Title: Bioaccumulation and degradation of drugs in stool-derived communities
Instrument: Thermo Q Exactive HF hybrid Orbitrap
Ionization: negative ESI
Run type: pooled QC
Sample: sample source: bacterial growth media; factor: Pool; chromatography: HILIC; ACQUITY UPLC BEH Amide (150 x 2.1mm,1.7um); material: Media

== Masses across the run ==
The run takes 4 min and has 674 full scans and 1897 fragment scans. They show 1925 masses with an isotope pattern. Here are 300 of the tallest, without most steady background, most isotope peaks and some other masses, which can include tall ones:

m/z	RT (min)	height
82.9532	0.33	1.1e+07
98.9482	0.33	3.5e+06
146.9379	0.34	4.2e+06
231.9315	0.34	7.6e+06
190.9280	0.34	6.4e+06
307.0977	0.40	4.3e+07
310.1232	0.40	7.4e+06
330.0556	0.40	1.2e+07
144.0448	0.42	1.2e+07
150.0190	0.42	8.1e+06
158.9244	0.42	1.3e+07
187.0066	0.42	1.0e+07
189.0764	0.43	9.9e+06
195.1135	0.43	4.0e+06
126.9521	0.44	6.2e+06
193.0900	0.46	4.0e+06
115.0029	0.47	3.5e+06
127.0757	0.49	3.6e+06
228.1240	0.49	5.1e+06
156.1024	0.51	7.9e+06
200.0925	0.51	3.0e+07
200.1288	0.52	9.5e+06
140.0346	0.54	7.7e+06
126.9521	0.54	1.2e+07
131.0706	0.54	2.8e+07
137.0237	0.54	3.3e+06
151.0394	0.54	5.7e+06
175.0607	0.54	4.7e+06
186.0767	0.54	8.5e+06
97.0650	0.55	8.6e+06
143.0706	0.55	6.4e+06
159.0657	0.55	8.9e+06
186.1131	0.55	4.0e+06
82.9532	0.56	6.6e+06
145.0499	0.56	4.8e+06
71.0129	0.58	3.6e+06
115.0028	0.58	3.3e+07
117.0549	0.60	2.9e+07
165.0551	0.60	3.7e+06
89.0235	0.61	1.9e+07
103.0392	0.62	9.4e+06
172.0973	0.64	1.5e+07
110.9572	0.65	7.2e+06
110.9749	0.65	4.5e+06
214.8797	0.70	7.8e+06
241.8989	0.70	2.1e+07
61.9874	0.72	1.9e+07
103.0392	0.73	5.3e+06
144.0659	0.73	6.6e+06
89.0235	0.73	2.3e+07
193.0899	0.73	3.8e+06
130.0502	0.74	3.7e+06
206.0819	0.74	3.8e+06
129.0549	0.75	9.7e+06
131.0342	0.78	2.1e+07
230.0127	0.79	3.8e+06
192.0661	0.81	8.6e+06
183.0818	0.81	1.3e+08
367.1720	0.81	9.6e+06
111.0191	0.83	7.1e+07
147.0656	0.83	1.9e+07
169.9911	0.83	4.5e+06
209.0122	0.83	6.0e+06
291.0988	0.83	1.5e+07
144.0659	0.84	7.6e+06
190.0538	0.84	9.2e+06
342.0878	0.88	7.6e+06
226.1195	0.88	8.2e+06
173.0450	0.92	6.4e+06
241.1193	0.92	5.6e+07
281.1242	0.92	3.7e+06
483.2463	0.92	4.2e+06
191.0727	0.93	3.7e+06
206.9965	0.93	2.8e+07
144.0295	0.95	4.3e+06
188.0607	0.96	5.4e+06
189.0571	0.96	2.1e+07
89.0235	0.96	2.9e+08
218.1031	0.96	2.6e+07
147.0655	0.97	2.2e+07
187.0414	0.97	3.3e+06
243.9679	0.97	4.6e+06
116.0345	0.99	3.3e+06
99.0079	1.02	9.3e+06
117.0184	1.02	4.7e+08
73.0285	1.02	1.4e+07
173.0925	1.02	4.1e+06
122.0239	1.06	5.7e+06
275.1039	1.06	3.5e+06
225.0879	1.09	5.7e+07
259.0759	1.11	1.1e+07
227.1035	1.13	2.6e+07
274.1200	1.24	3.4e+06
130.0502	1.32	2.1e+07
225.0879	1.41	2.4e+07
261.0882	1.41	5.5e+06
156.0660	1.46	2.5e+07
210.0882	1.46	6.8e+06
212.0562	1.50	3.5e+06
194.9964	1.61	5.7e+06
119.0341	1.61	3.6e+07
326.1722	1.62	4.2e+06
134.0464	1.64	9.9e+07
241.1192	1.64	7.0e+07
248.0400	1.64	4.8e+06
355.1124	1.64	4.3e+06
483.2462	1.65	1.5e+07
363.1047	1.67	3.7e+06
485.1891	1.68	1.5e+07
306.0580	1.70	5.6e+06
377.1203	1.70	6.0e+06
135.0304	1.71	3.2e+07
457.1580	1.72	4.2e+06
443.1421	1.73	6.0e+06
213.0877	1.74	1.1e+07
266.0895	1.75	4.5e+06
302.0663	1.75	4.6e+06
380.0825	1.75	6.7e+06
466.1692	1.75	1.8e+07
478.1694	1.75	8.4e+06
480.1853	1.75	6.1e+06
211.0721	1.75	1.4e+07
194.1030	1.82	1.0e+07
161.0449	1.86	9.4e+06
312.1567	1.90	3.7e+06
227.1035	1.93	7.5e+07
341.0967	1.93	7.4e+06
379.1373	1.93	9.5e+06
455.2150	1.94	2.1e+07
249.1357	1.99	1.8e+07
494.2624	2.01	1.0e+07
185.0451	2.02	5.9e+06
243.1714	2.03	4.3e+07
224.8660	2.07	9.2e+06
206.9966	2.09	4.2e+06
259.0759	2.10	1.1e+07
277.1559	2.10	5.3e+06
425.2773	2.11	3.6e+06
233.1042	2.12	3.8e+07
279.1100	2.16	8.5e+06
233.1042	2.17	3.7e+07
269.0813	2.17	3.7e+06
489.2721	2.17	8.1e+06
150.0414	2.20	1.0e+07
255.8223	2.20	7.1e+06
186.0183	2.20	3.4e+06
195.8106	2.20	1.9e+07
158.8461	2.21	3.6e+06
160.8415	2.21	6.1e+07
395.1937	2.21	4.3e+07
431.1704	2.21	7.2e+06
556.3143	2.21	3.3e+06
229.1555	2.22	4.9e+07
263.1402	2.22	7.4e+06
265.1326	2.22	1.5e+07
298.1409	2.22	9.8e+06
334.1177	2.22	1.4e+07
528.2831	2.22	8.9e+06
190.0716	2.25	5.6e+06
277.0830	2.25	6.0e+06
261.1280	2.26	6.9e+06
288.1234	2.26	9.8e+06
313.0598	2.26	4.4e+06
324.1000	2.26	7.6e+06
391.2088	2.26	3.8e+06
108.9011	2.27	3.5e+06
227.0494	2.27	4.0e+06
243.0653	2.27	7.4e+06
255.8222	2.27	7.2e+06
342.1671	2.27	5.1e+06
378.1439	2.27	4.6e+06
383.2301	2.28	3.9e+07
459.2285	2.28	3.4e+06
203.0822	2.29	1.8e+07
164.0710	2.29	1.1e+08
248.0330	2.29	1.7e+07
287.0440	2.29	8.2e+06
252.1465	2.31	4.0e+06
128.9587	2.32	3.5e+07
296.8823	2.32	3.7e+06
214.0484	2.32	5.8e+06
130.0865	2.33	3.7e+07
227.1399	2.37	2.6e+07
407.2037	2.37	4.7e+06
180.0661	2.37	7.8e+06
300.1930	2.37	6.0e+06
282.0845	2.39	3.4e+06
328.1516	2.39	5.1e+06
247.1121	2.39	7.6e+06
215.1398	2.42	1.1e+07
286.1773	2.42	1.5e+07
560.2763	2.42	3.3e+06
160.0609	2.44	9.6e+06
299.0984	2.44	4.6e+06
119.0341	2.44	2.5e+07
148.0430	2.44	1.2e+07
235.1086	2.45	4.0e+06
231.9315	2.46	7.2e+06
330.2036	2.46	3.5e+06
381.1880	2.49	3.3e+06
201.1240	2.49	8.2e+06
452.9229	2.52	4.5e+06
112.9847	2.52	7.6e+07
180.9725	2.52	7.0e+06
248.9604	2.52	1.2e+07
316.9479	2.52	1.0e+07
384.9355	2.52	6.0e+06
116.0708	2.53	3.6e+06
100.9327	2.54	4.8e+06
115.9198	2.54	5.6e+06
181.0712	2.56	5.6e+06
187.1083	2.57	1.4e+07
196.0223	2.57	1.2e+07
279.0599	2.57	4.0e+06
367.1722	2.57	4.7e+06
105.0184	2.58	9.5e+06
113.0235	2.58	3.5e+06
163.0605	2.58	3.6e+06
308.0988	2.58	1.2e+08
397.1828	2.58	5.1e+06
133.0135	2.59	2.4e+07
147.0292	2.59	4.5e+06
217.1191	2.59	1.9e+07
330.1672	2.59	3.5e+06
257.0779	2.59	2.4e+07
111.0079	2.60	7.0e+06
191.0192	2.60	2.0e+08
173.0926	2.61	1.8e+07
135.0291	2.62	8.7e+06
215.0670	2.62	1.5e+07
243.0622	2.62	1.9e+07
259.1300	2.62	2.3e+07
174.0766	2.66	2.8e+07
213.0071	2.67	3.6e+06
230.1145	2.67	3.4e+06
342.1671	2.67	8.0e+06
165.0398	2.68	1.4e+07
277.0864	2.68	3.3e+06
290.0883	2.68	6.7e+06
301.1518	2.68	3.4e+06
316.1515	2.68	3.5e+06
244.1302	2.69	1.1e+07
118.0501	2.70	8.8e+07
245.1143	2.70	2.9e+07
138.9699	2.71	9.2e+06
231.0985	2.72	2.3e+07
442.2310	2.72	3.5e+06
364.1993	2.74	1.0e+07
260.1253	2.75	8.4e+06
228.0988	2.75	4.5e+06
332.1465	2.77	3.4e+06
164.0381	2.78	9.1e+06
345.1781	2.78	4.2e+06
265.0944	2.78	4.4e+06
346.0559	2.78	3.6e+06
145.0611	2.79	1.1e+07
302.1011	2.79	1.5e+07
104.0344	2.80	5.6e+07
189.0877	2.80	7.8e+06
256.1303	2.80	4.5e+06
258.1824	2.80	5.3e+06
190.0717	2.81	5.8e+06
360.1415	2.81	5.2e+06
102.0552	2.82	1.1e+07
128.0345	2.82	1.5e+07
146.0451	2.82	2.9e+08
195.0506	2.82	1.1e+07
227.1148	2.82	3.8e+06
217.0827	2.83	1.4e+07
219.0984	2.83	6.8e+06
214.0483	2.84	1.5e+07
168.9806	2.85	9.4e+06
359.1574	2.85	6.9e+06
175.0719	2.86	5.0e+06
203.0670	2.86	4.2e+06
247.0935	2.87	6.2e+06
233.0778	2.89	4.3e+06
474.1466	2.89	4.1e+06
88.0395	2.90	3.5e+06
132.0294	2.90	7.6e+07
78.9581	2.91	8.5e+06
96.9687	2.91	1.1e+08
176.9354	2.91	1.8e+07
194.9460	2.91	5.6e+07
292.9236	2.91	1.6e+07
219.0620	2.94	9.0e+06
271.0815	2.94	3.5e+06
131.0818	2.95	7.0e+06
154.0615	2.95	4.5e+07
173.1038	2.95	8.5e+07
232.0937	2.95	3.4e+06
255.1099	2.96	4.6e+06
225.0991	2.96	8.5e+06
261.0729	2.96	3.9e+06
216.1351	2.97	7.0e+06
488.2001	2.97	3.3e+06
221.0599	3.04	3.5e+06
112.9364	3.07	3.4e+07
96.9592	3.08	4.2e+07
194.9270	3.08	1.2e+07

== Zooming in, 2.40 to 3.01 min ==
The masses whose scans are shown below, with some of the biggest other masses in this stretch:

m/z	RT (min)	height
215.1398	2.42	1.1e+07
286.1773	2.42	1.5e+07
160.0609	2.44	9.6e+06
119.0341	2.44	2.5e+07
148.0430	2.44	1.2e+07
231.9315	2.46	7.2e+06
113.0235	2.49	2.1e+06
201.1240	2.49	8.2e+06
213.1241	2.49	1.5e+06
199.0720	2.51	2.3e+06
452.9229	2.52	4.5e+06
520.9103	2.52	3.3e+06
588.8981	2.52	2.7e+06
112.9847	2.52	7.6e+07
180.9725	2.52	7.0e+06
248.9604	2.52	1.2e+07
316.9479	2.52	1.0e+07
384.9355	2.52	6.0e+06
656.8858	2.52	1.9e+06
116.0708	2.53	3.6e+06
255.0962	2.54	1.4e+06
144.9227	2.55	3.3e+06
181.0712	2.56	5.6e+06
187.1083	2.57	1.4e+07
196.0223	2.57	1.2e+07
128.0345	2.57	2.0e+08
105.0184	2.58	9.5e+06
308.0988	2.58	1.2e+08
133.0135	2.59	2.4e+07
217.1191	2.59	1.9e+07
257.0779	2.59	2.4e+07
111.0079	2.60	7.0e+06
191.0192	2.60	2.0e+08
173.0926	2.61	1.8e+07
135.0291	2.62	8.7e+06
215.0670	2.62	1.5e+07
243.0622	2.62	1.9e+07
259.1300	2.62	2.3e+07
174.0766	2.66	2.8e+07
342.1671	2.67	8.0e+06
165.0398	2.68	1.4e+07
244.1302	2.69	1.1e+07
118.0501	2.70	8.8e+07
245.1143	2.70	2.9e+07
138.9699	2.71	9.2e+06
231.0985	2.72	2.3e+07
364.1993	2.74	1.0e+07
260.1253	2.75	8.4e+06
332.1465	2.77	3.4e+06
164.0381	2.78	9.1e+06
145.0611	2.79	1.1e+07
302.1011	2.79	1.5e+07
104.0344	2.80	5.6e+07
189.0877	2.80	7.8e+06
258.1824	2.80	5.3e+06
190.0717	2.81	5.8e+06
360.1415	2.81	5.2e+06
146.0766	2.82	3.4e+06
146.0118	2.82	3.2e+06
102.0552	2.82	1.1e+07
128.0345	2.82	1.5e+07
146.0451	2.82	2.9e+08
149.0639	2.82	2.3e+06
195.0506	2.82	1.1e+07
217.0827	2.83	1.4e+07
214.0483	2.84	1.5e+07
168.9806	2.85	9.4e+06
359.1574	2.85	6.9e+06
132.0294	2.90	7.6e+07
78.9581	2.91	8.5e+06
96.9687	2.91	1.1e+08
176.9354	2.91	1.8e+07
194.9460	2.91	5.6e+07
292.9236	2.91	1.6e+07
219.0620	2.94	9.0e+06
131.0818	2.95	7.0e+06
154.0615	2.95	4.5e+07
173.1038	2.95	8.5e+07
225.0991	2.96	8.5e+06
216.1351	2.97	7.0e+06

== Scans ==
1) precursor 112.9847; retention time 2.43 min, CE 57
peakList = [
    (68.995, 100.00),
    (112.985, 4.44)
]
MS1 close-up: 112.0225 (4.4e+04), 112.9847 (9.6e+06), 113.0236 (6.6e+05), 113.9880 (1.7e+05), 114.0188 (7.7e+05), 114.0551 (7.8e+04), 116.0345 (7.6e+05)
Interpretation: [M-H]- of C2HF3O2, probably Trifluoroacetic acid, O=C(O)C(F)(F)F. Class: Carboxylic acids and derivatives. This scan alone may not settle the call.
Peaks: 68.995 CF3- loss of CO2; 112.985 precursor
Chance of each structure for C2HF3O2 [M-H]-: Trifluoroacetic acid, O=C(O)C(F)(F)F: 77%; something else: 23%

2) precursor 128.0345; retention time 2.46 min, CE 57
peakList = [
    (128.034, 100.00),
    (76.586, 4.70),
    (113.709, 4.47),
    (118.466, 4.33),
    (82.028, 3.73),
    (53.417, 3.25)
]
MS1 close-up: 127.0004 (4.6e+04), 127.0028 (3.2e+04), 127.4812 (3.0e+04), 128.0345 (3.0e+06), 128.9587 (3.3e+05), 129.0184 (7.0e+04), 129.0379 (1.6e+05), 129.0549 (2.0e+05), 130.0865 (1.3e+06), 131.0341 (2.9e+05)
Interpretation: Ion formula C5H6NO3-; adduct and structure open. This scan alone may not settle the call.

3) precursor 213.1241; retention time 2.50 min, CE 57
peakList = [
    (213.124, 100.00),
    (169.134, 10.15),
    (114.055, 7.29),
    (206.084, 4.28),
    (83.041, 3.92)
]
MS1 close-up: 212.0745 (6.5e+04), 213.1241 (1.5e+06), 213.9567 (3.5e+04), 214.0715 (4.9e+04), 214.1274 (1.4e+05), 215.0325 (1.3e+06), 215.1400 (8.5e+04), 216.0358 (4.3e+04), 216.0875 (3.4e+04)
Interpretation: Ion C10H17N2O3-, likely [M-H]- of C10H18N2O3; structure open.
Peaks: 114.055 C5H8NO2- loss of C5H9NO; 169.134 C9H17N2O- loss of CO2; 213.124 precursor

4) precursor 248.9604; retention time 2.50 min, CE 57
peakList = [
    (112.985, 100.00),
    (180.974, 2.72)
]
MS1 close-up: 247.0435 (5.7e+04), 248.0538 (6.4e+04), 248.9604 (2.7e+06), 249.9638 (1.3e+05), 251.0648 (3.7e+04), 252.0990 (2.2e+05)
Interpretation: Likely inorganic or metal-containing ion.

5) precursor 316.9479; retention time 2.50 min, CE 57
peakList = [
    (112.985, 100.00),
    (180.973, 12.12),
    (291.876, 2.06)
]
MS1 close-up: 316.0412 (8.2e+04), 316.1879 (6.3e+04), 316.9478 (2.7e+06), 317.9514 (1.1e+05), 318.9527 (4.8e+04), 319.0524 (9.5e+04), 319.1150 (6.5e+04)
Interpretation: Probably not a sample metabolite as such: salt cluster ion, C5H5O10Na4-.

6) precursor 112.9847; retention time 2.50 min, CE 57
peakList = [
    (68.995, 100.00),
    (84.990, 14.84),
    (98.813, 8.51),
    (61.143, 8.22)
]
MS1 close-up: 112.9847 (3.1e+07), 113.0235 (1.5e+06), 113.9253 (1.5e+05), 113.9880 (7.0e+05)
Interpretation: [M-H]- of C2HF3O2, probably Trifluoroacetic acid, O=C(O)C(F)(F)F.
Peaks: 68.995 CF3- loss of CO2; 84.990 CF3O- loss of CO
Chance of each structure for C2HF3O2 [M-H]-: Trifluoroacetic acid, O=C(O)C(F)(F)F: 81%; something else: 19%

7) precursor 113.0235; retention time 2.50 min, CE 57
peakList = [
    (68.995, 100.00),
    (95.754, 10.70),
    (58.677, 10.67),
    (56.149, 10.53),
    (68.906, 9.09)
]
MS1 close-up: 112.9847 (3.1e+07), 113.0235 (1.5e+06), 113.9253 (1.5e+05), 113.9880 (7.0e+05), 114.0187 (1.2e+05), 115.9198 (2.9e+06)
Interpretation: Ion formula C5H5O3-; adduct and structure open. This scan alone may not settle the call. Some main peaks are unassigned, so the spectrum may be mixed. The spectrum may be mixed.

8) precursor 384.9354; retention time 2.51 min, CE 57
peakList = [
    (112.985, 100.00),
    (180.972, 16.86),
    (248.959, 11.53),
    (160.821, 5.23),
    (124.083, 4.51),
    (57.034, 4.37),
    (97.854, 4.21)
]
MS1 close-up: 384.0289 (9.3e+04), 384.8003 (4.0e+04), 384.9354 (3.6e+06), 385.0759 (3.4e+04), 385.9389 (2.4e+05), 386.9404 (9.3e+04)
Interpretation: Probably not a sample metabolite as such: salt cluster ion, C6O6F9Na2-.

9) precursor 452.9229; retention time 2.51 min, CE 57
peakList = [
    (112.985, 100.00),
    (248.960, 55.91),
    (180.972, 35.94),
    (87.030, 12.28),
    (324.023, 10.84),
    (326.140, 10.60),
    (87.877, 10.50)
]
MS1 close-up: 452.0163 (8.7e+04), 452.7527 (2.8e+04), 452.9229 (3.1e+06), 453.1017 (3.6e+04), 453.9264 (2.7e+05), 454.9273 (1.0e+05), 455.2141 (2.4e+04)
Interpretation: Likely inorganic or metal-containing ion.

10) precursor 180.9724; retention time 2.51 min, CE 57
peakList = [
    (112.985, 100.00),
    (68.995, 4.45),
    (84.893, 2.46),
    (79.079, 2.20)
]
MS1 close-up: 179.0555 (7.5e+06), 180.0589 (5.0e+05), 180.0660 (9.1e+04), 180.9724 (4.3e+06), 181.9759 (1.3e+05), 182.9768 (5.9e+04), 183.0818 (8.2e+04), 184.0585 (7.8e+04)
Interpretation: Appears at about the same time as scan 1, and the two masses fit one molecule, C2HF3O2, as [M-H]- there and [M-H+HCOONa]- here. [M-H+HCOONa]- of C2HF3O2, probably Trifluoroacetic acid, O=C(O)C(F)(F)F. Another ion of the same compound would help confirm this.
Peaks: 68.995 CF3-; 112.985 C2F3O2- loss of CHNaO2

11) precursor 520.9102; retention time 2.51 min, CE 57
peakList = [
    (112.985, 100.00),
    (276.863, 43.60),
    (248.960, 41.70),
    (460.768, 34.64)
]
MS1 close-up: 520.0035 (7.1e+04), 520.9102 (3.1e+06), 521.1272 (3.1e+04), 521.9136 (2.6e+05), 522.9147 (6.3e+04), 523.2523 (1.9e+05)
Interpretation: Likely inorganic or metal-containing ion.

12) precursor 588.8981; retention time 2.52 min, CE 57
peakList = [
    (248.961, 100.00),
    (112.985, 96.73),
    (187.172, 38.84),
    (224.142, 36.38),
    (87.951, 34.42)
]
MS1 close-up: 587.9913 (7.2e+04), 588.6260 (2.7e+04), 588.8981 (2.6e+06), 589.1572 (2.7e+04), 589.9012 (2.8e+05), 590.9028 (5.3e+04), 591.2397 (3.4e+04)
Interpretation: Likely inorganic or metal-containing ion.

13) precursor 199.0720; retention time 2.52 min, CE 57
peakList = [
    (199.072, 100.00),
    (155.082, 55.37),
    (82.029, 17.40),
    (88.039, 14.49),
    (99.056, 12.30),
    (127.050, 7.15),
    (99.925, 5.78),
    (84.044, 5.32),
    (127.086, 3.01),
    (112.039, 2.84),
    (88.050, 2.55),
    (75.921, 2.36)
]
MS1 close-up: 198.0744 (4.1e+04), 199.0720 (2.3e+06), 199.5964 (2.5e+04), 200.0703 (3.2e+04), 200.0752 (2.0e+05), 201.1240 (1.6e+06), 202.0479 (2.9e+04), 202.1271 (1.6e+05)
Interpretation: Likely 2-[[(2S)-5-oxopyrrolidine-2-carbonyl]amino]propanoic acid, CC(NC(=O)C1CCC(=O)N1)C(=O)O or a close isomer (C8H12N2O4, [M-H]-). Class: Carboxylic acids and derivatives.
Peaks: 82.029 C4H4NO-; 84.044 C4H6NO-; 88.039 C3H6NO2-; 99.056 C4H7N2O-; 112.039 C5H6NO2- loss of C3H5NO2; 127.050 C5H7N2O2- loss of C3H4O2; 127.086 C6H11N2O- loss of C2O3; 155.082 C7H11N2O2- loss of CO2; 199.072 precursor

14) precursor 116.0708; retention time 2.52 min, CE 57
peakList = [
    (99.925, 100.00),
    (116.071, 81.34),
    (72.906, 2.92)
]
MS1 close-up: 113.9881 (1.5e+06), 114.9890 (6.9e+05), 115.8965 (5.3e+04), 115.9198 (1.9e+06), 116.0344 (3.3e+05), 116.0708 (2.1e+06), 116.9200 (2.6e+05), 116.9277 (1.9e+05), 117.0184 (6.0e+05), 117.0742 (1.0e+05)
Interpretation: Ion formula probably C5H10NO2-. This scan alone may not settle the call. The spectrum may be mixed.

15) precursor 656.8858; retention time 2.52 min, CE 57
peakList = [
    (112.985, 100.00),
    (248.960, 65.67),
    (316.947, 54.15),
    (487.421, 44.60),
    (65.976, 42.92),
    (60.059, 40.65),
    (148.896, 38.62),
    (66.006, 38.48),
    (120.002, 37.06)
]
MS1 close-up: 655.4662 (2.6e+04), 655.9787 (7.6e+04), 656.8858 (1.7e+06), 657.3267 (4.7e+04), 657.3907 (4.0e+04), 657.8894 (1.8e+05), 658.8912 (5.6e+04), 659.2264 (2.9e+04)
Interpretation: Likely inorganic or metal-containing ion.

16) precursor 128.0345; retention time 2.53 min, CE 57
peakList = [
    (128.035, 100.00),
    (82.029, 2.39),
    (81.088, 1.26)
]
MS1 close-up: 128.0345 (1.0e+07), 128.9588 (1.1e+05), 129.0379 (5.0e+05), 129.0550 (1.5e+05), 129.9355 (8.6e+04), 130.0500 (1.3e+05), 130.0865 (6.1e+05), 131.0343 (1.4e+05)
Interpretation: Ion formula C5H6NO3-; adduct and structure open. This scan alone may not settle the call.
Peaks: 82.029 C4H4NO- loss of CH2O2; 128.035 precursor

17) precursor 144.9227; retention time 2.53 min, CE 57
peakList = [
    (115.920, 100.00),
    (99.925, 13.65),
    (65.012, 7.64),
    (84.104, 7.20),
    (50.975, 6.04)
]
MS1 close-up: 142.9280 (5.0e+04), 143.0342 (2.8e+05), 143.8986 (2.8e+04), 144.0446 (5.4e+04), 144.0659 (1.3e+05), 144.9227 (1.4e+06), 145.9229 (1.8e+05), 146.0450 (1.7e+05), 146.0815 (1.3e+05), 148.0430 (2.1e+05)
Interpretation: Likely inorganic or metal-containing ion.

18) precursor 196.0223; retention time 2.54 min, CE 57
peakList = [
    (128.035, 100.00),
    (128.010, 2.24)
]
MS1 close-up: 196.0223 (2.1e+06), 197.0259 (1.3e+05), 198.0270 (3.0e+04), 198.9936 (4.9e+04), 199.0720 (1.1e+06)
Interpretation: Ion C6H7NNaO5-, likely [M-H+HCOONa]- of C5H7NO3; structure open. Another ion of the same compound would help confirm this.
Peaks: 128.035 C5H6NO3- loss of CHNaO2

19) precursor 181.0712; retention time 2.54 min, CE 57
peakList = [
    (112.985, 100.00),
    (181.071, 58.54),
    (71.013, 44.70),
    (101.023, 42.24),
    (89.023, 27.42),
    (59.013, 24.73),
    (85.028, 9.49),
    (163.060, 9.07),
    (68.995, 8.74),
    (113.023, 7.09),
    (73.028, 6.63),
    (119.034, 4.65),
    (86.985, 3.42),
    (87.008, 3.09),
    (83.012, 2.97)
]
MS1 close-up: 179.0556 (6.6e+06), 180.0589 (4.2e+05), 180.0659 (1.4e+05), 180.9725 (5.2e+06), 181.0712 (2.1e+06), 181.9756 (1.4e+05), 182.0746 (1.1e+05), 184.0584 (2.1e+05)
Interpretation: Likely Mannitol, OCC(O)C(O)C(O)C(O)CO or a close isomer (C6H14O6, [M-H]-). Class: Organooxygen compounds. The spectrum may be mixed.
Peaks: 59.013 C2H3O2-; 71.013 C3H3O2-; 73.028 C3H5O2-; 85.028 C4H5O2-; 89.023 C3H5O3- loss of C3H8O3; 101.023 C4H5O3-; 113.023 C5H5O3-; 119.034 C4H7O4- loss of C2H6O2; 163.060 C6H11O5- loss of H2O; 181.071 precursor

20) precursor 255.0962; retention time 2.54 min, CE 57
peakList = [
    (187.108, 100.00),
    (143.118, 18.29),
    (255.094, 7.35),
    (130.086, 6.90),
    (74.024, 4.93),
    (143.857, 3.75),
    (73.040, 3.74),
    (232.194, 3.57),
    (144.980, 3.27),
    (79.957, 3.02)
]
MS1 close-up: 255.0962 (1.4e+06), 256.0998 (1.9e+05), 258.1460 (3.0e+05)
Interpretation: Ion C9H16N2NaO5-, likely [M-H+HCOONa]- of C8H16N2O3; structure open. Class: Carboxylic acids and derivatives. Another ion of the same compound would help confirm this.
Peaks: 74.024 C2H4NO2-; 130.086 C6H12NO2-; 143.118 C7H15N2O-; 187.108 C8H15N2O3- loss of CHNaO2; 255.094 precursor

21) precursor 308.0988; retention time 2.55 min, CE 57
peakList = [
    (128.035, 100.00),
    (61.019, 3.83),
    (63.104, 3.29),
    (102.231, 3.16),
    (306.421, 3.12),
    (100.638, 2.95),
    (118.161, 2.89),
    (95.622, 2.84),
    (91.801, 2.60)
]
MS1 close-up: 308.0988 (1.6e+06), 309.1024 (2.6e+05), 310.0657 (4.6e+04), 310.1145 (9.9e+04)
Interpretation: Ion formula probably C11H18NO9-.
Peaks: 128.035 C5H6NO3-
Chance of each structure for C11H19NO9 [M-H]-: NC(CCC(=O)OC1OC(CO)C(O)C(O)C1O)C(=O)O: 43%; something else: 57%

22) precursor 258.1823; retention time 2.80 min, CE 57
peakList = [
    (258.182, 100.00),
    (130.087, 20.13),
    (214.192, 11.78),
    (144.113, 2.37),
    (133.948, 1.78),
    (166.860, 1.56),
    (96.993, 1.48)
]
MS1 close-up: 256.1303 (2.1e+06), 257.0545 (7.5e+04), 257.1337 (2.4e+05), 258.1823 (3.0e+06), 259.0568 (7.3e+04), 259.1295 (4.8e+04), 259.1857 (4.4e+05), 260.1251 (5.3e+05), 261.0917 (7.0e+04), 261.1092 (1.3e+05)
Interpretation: Likely H-Lys-Leu-OH, CC(C)CC(NC(=O)C(N)CCCCN)C(=O)O or a close isomer (C12H25N3O3, [M-H]-). Class: Carboxylic acids and derivatives.
Peaks: 96.993 C4HO3-; 130.087 C6H12NO2-; 144.113 C6H14N3O-; 214.192 C11H24N3O- loss of CO2; 258.182 precursor
Chance of each structure for C12H25N3O3 [M-H]-: H-Lys-Leu-OH, CC(C)CC(NC(=O)C(N)CCCCN)C(=O)O: 38%; Lysyl-Isoleucine, CCC(C)C(NC(=O)C(N)CCCCN)C(=O)O: 14%; something else: 48%

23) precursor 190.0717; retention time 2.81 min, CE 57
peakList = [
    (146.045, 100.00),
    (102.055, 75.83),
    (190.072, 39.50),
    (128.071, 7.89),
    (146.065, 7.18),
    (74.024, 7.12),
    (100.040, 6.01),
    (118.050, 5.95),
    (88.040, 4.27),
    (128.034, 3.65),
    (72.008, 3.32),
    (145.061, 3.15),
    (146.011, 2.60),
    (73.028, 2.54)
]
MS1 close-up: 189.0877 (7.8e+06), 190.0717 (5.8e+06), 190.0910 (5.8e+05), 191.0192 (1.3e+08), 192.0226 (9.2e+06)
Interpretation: Tentatively N-lactoylthreonine, CC(O)C(=O)NC(C(=O)O)C(C)O (C7H13NO5, [M-H]-). Class: Carboxylic acids and derivatives.
Peaks: 74.024 C2H4NO2-; 88.040 C3H6NO2-; 100.040 C4H6NO2- loss of C3H6O3; 102.055 C4H8NO2- loss of C3H4O3; 118.050 C4H8NO3- loss of C3H4O2; 128.071 C6H10NO2- loss of CH2O3; 146.045 C5H8NO4- loss of C2H4O; 190.072 precursor
Chance of each structure for C7H13NO5 [M-H]-: N-lactoylthreonine, CC(O)C(=O)NC(C(=O)O)C(C)O: 65%; something else: 35%

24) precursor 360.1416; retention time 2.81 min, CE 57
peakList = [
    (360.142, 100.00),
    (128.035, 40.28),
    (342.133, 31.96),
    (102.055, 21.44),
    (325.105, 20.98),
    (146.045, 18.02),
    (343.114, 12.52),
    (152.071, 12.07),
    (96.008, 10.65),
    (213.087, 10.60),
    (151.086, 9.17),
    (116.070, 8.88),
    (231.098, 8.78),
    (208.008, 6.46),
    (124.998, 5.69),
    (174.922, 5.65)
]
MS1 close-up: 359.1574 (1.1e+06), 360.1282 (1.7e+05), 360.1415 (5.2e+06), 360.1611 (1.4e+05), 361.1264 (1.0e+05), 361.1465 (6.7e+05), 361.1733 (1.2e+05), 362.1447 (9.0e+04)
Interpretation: Tentatively Asp-Val-Glu, CC(C)C(NC(=O)C(N)CC(=O)O)C(=O)NC(CCC(=O)O)C(=O)O or a related isomer (C14H23N3O8, [M-H]-).
Peaks: 96.008 C4H2NO2-; 102.055 C4H8NO2-; 116.070 C5H10NO2-; 124.998 C4HN2O3-; 128.035 C5H6NO3-; 146.045 C5H8NO4-; 151.086 C8H11N2O-; 152.071 C8H10NO2-; 208.008 C5H6NO8-; 213.087 C9H13N2O4-; 231.098 C9H15N2O5-; 325.105 C14H17N2O7- loss of H2O + NH3; 343.114 C14H19N2O8- loss of NH3; 360.142 precursor

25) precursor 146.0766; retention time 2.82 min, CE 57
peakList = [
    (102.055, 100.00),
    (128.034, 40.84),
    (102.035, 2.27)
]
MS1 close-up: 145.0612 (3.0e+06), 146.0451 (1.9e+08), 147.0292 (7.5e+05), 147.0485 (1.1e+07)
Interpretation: Not annotated. The spectrum may be mixed.

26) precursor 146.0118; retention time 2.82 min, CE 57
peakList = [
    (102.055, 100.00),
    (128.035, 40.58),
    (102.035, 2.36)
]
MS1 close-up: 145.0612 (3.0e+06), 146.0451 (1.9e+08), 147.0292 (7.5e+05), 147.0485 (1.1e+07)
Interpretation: No annotation. The spectrum may be mixed.

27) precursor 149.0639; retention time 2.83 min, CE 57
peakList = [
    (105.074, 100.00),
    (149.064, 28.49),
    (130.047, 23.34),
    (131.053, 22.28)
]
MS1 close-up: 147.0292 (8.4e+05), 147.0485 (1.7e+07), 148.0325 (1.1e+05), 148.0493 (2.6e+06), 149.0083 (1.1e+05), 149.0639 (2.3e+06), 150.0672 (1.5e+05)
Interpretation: Ion formula probably C6H13O2S-. This scan alone may not settle the call.
Peaks: 105.074 C5H13S- loss of CO2; 131.053 C6H11OS- loss of H2O; 149.064 precursor

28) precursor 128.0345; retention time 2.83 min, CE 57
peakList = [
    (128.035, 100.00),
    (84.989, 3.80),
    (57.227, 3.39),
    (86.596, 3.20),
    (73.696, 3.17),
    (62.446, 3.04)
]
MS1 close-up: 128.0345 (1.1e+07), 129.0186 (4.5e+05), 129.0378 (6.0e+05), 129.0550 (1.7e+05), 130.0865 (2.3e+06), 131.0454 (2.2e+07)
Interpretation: Ion formula C5H6NO3-; adduct and structure open. Another ion of the same compound would help confirm this.

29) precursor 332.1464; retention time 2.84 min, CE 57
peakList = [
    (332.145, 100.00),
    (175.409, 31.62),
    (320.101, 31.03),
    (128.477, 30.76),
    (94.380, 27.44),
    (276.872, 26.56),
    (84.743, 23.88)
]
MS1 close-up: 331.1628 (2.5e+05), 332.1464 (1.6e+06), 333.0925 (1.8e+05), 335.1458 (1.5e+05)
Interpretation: Ion formula C13H22N3O7-; adduct and structure open. This scan alone may not settle the call. Some main peaks are unassigned, so the spectrum may be mixed.

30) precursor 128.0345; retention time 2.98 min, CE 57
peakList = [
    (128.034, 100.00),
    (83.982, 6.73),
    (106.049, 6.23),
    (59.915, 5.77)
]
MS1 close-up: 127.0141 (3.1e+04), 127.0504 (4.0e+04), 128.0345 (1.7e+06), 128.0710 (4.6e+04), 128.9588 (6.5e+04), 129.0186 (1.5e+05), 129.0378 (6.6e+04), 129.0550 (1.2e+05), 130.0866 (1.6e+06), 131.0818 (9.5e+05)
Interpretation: Ion formula probably C5H6NO3-. May be an in-source fragment.

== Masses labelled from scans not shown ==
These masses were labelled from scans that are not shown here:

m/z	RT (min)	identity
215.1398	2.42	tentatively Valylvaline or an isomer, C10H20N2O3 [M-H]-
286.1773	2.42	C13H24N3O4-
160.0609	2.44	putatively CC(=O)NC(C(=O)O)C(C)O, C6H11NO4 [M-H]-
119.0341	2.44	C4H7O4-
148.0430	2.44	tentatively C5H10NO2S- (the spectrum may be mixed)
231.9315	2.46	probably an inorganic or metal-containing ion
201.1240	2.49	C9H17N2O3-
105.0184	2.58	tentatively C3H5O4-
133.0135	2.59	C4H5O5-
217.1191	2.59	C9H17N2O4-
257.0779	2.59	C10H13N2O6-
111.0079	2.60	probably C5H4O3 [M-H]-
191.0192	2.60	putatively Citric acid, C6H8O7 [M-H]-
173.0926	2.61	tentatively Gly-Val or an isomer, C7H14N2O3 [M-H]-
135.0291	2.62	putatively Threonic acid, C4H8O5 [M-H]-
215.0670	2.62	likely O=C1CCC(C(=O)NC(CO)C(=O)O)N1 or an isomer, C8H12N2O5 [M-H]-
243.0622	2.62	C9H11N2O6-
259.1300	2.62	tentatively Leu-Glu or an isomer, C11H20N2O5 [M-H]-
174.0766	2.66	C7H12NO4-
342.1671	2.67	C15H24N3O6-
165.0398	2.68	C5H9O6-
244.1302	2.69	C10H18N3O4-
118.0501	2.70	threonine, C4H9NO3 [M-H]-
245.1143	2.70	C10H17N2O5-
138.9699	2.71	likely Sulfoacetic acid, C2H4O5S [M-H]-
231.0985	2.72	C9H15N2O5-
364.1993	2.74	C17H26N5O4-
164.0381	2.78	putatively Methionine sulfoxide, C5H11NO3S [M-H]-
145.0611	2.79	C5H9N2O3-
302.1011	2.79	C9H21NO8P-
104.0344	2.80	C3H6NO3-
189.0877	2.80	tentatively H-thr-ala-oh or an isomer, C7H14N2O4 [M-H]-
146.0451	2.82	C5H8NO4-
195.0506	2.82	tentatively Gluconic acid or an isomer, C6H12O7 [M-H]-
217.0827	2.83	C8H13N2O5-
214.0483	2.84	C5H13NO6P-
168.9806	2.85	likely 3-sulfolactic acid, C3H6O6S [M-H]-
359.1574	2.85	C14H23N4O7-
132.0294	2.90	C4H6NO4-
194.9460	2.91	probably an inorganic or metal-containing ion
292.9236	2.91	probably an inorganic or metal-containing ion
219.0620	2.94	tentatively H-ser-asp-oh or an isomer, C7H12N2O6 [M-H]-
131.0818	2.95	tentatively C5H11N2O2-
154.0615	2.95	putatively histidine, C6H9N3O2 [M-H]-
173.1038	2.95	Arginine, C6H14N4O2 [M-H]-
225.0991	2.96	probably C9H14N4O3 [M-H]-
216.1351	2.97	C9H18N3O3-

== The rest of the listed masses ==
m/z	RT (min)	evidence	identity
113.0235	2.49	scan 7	probably C5H5O3- (the spectrum may be mixed)
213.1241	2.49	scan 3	probably C10H18N2O3 [M-H]-
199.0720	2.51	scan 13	likely 2-[[(2S)-5-oxopyrrolidine-2-carbonyl]amino]propanoic acid or an isomer, C8H12N2O4 [M-H]-
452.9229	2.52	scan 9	probably an inorganic or metal-containing ion
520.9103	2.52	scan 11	probably an inorganic or metal-containing ion
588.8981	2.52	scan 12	probably an inorganic or metal-containing ion
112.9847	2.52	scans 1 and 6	likely Trifluoroacetic acid, C2HF3O2 [M-H]-, usually a lab contaminant
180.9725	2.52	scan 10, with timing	probably [M-H+HCOONa]- of the molecule that gives 112.9847 (likely Trifluoroacetic acid), usually a lab contaminant
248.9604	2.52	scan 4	probably an inorganic or metal-containing ion
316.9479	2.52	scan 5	probably a salt cluster ion
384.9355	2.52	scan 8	probably a salt cluster ion
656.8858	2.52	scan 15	probably an inorganic or metal-containing ion
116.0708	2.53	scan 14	tentatively C5H10NO2- (the spectrum may be mixed)
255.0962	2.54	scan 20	probably C8H16N2O3 [M-H+HCOONa]-
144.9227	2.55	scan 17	probably an inorganic or metal-containing ion
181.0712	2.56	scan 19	likely Mannitol or an isomer, C6H14O6 [M-H]- (the spectrum may be mixed)
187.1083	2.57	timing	probably [M-H]- of the molecule that gives 255.0962 (C8H16N2O3)
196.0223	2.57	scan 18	probably C5H7NO3 [M-H+HCOONa]-
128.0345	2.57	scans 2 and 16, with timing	probably [M-H]- of the molecule that gives 196.0223 (C5H7NO3)
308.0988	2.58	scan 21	tentatively C11H18NO9-
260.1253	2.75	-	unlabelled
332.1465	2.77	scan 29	probably C13H22N3O7- (the spectrum may be mixed)
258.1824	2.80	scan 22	likely H-Lys-Leu-OH or an isomer, C12H25N3O3 [M-H]-
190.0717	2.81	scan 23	tentatively N-lactoylthreonine, C7H13NO5 [M-H]-
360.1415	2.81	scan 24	tentatively Asp-Val-Glu or an isomer, C14H23N3O8 [M-H]-
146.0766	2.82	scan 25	unlabelled
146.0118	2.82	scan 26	unlabelled
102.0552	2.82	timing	probably an in-source fragment of the molecule that gives 190.0717 (tentatively N-lactoylthreonine)
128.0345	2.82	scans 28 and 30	probably C5H6NO3-
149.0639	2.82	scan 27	tentatively C6H13O2S-
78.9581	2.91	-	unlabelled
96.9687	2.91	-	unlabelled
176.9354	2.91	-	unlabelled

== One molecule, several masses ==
- At 2.52 min, 2 masses probably come from one molecule, likely Trifluoroacetic acid (C2HF3O2), usually a lab contaminant: 112.9847 [M-H]- and 180.9725 [M-H+HCOONa]-.
- At 2.54 min, 2 masses probably come from one molecule, C8H16N2O3: 255.0962 [M-H+HCOONa]- and 187.1083 [M-H]-.
- At 2.57 min, 2 masses probably come from one molecule, C5H7NO3: 196.0223 [M-H+HCOONa]- and 128.0345 [M-H]-.
- At 2.81 min, 2 masses probably come from one molecule, tentatively N-lactoylthreonine (C7H13NO5): 190.0717 [M-H]- and 102.0552 fragment.